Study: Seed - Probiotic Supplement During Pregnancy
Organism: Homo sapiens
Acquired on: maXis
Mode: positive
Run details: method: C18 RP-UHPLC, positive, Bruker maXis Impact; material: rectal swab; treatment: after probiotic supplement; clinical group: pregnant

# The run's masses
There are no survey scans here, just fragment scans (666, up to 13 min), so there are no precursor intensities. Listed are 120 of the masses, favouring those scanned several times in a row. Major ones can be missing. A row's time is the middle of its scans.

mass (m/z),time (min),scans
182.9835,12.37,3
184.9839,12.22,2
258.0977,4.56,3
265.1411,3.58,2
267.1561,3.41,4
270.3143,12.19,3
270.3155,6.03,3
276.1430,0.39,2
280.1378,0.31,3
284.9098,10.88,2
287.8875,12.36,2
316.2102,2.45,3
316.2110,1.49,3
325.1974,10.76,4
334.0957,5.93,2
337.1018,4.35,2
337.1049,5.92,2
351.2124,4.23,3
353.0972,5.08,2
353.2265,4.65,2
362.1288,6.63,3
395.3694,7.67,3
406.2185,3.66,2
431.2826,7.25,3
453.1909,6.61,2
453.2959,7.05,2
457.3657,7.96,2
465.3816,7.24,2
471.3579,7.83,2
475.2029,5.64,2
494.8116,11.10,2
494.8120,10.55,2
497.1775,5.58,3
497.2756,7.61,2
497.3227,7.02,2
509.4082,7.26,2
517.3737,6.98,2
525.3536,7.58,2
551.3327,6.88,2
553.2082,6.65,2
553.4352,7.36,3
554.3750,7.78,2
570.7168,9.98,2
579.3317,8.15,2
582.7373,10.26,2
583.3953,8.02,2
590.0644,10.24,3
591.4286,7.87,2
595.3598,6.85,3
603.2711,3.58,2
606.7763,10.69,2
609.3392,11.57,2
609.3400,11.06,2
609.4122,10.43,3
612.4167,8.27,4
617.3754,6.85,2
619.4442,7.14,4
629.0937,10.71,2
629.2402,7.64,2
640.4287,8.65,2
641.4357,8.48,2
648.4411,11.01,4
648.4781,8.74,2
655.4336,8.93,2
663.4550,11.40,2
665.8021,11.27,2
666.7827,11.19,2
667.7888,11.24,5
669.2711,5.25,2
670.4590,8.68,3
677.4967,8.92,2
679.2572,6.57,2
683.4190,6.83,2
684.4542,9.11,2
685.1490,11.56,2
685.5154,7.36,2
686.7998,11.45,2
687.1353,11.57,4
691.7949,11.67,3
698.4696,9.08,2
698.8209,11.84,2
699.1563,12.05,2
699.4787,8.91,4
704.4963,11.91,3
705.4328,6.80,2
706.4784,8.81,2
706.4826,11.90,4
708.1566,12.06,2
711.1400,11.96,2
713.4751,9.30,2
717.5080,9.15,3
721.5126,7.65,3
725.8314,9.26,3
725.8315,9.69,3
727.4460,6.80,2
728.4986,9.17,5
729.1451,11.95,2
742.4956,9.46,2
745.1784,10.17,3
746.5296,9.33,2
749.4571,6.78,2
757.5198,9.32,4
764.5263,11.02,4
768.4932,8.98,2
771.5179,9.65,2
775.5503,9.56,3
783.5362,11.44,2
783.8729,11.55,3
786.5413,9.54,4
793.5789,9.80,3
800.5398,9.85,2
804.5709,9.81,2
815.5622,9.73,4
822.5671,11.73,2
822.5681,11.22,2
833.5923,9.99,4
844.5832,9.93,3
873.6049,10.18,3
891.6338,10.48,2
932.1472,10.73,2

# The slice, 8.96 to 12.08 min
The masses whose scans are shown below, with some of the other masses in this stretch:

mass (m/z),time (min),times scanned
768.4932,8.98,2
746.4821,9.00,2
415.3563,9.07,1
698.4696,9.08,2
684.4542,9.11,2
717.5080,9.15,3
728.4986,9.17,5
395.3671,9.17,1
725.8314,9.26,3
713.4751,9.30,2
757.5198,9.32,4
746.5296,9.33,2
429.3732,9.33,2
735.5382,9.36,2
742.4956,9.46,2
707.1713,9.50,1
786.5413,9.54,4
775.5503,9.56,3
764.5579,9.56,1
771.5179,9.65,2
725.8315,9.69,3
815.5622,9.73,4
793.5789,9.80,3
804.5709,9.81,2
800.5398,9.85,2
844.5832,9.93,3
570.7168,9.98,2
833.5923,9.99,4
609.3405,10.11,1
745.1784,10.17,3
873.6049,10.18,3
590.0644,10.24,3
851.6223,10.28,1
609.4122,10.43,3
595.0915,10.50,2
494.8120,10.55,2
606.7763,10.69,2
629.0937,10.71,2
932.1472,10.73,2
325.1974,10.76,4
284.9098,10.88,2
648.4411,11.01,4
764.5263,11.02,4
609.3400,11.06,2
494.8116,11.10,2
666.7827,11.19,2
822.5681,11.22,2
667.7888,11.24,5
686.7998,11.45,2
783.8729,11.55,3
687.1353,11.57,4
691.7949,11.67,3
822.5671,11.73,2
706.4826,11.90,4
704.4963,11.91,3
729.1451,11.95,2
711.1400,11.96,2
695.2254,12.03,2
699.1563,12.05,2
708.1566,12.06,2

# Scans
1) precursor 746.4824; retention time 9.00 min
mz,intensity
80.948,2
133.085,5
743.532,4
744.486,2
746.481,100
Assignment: Ion formula probably C42H68NO10+.

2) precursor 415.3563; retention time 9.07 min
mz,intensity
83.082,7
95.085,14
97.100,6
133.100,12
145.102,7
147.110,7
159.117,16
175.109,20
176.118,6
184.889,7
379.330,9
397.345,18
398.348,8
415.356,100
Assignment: Losses from the precursor: H2O to 397.345. Ion formula probably C28H47O2+. Confidence 0.82. Class: Steroids and steroid derivatives.
Structure candidates for C28H46O2 [M+H]+, most likely first:
- C=C(CCC(C)C1CCC2C3C(O)C(O)C4=CCCCC4(C)C3CCC12C)C(C)C, p=0.13
- C=C1CCC(O)CC1=CC=C1CCCC2(C)C1CCC2C(C)CCC(C)C(C)(C)O, p=0.07
- CC(C)C(C)C(O)CC(C)C1CCC2C3=CC=C4CC(O)CCC4(C)C3CCC21C, p=0.05
- C=C(CCC(C)C1CCC2C3=CC(O)C4CC(O)CCC4(C)C3CCC21C)C(C)C, p=0.05
- other, p=0.70

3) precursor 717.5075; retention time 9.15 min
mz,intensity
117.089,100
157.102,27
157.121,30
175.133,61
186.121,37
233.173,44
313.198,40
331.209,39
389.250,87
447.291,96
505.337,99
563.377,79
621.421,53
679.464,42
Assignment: Ranked ion formulas (unconfirmed): C39H74O9P+, score 0.35. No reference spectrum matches.

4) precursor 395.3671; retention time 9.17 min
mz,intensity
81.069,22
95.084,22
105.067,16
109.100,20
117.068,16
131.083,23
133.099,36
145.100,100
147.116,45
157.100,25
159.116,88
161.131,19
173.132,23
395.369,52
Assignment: Peaks explained: 159.116 C12H15+, 157.100 C12H13+, 147.116 C11H15+, 145.100 C11H13+. Ion formula probably C29H47+. Confidence 0.88. Class: Steroids and steroid derivatives.
Structure candidates, most likely first:
- Ikshusterol, CCC(CCC(C)C1CCC2C3C(O)C=C4CC(O)CCC4(C)C3CCC12C)C(C)C as [M+H-2H2O]+, p=0.19
- Stigmast-4-ene-3,6-diol, CCC(CCC(C)C1CCC2C3CC(O)C4=CC(O)CCC4(C)C3CCC12C)C(C)C as [M+H-2H2O]+, p=0.04
- CCC(CCC(C)C1CCC2C3C=CC4=CC=CCC4(C)C3CCC12C)C(C)C as [M+H]+, p=0.04
- other, p=0.73

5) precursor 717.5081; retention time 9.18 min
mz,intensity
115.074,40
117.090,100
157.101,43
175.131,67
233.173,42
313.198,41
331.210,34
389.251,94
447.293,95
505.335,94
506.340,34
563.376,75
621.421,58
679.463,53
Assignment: Ranked ion formulas (unconfirmed): C39H74O9P+, score 0.32; C46H69O6+, score 0.17. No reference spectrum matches.

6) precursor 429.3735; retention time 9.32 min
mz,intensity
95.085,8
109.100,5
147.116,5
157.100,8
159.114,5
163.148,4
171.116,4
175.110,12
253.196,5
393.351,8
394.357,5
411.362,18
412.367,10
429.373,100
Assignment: Losses from the precursor: H2O to 411.362, 2 H2O to 393.351. Assigned product ions: 411.362 C29H47O+, 393.351 C29H45+, 175.110 C12H15O+. [M+H]+ of C29H48O2; a weak lead is CCC(CCC(C)C1CCC2C3C(=O)C=C4CC(O)CCC4(C)C3CCC12C)C(C)C or something close to it. Confidence 0.51. Class: Steroids and steroid derivatives.
Structure candidates for C29H48O2 [M+H]+, most likely first:
- CCC(CCC(C)C1CCC2C3C(=O)C=C4CC(O)CCC4(C)C3CCC12C)C(C)C, p=0.35
- CCC(CCC(C)C1CCC2C3C(C=O)=C4CC(O)CCC4(C)C3CCC12C)C(C)C, p=0.07
- Stigmastane-3,6-dione, CCC(CCC(C)C1CCC2C3CC(=O)C4CC(=O)CCC4(C)C3CCC12C)C(C)C, p=0.05
- other, p=0.53

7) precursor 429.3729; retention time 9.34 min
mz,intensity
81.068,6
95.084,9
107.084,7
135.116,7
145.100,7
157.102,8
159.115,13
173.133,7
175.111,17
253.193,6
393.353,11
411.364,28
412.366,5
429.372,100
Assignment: Losses from the precursor: H2O to 411.364, 2 H2O to 393.353. [M+H]+ of C29H48O2; a weak lead is CCC(CCC(C)C1CCC2C3C(=O)C=C4CC(O)CCC4(C)C3CCC12C)C(C)C or something close to it. Confidence 0.51. Class: Steroids and steroid derivatives.
Structure candidates for C29H48O2 [M+H]+, most likely first:
- CCC(CCC(C)C1CCC2C3C(=O)C=C4CC(O)CCC4(C)C3CCC12C)C(C)C, p=0.24
- 6alpha-hydroxystigmast-4-en-3-one, CCC(CCC(C)C1CCC2C3CC(O)C4=CC(=O)CCC4(C)C3CCC12C)C(C)C, p=0.10
- CCC(CCC(C)C1CCC2C3C(C=O)=C4CC(O)CCC4(C)C3CCC12C)C(C)C, p=0.05
- other, p=0.61

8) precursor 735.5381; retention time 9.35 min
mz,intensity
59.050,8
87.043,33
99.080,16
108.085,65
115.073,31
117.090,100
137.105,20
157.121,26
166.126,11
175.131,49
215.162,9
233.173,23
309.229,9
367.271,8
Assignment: Small ions: 87.043 C4H7O2+, 59.050 C3H7O+. No formula scored well. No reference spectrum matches.

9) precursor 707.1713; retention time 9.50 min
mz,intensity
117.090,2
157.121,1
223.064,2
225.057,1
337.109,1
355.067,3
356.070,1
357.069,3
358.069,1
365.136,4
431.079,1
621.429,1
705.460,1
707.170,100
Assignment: Reads as siloxane background ion. A better scan would help confirm this. Confidence 0.92.

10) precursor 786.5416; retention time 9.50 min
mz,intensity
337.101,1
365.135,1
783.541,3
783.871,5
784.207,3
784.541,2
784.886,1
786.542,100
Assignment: Ion formula probably C44H78NNaO7P+. Another ion of the same compound would help confirm this.

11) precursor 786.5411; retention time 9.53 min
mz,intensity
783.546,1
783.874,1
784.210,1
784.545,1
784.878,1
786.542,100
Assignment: Ion formula probably C44H78NNaO7P+. Another ion of the same compound would help confirm this.

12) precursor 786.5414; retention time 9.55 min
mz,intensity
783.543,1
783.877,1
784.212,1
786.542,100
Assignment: Ion formula probably C44H78NNaO7P+. Another ion of the same compound would help confirm this.

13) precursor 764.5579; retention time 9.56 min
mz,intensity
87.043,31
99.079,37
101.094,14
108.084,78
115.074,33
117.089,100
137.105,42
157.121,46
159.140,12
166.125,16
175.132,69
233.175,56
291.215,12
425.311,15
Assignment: Ion formula probably C44H79NO7P+. A better scan would help confirm this. Confidence 0.80.

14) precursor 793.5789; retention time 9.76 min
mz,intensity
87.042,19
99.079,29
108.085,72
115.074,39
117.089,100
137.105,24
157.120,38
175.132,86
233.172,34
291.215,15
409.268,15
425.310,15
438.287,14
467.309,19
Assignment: Small ions: 87.042 C4H7O2+. No formula scored well. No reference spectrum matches.

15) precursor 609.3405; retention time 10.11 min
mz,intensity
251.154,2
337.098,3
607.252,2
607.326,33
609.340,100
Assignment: Ion formula probably C34H50NaO8+. A better scan would help confirm this.

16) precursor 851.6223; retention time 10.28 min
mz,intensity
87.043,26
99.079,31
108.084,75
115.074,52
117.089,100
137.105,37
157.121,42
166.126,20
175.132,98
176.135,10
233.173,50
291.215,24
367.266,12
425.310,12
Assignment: Small ions: 87.043 C4H7O2+. No formula scored well. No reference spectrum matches.

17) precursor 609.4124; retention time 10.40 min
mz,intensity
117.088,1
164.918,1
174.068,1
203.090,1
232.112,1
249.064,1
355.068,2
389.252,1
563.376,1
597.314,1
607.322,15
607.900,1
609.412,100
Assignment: Reads as siloxane background ion. A better scan would help confirm this. Confidence 0.91.

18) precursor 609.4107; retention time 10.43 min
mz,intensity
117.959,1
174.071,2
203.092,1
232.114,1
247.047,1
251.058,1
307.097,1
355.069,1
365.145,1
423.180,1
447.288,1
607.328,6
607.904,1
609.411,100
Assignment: Reads as siloxane background ion. A better scan would help confirm this. Confidence 0.92.

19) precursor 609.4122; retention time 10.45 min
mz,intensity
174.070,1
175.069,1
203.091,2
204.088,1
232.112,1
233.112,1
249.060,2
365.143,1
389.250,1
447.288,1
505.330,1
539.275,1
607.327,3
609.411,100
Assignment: Reads as siloxane background ion. A better scan would help confirm this. Confidence 0.93.

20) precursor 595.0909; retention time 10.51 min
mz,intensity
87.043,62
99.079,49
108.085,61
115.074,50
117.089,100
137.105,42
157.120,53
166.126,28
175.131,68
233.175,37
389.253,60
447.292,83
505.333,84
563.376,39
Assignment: Small ions: 87.043 C4H7O2+. No formula scored well. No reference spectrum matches.

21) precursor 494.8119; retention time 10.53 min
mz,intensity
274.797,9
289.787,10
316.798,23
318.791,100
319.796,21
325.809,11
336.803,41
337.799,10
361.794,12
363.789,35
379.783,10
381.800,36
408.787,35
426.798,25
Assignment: Reads as inorganic or metal-containing ion. Confidence 0.80.

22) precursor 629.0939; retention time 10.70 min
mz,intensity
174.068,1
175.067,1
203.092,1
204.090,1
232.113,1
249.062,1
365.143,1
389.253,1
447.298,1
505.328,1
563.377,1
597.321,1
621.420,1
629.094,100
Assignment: Reads as siloxane background ion. A better scan would help confirm this. Confidence 0.92.

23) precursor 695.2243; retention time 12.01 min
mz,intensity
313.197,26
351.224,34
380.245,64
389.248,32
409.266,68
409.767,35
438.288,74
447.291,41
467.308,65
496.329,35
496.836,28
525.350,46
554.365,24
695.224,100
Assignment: No formula scored well. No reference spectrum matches.

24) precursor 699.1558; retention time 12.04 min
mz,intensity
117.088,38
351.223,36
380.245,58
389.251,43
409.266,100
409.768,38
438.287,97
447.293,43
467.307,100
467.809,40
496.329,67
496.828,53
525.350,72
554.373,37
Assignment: No formula scored well. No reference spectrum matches.

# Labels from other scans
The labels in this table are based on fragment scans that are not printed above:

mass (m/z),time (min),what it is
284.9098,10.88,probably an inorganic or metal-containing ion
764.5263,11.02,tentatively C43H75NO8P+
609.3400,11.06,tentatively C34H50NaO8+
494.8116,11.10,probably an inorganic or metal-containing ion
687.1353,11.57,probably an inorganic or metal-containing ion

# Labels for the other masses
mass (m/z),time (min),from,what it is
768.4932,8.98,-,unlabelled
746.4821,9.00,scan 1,tentatively C42H68NO10+
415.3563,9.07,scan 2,tentatively C28H47O2+
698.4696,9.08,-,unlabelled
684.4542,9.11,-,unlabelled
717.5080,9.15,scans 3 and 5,unlabelled
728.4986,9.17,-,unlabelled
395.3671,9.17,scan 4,tentatively C29H47+
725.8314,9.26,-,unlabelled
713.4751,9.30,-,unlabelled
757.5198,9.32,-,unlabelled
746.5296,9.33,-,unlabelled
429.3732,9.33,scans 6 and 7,"tentatively CCC(CCC(C)C1CCC2C3C(=O)C=C4CC(O)CCC4(C)C3CCC12C)C(C)C or an isomer, C29H48O2 [M+H]+"
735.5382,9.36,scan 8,unlabelled
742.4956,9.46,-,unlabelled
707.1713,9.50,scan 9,probably a siloxane background ion
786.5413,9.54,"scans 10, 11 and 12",tentatively C44H78NNaO7P+
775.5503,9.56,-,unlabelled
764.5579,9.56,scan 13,tentatively C44H79NO7P+
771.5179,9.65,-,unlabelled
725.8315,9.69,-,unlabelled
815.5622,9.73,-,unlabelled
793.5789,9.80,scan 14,unlabelled
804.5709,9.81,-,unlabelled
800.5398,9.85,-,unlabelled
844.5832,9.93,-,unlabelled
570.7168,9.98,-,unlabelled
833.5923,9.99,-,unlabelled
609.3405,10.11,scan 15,tentatively C34H50NaO8+
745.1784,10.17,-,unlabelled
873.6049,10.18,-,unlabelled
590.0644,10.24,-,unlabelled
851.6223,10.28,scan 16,unlabelled
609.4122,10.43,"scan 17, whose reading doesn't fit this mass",unlabelled
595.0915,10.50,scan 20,unlabelled
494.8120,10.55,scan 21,probably an inorganic or metal-containing ion
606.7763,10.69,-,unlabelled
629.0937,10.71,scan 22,probably a siloxane background ion
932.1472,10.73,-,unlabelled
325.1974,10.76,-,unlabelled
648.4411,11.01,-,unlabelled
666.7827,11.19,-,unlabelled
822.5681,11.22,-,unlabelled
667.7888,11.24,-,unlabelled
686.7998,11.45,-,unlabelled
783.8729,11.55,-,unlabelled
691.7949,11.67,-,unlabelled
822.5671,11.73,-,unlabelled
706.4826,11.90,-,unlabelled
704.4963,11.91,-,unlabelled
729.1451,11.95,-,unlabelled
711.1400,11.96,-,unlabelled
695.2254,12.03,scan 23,unlabelled
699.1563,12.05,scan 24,unlabelled
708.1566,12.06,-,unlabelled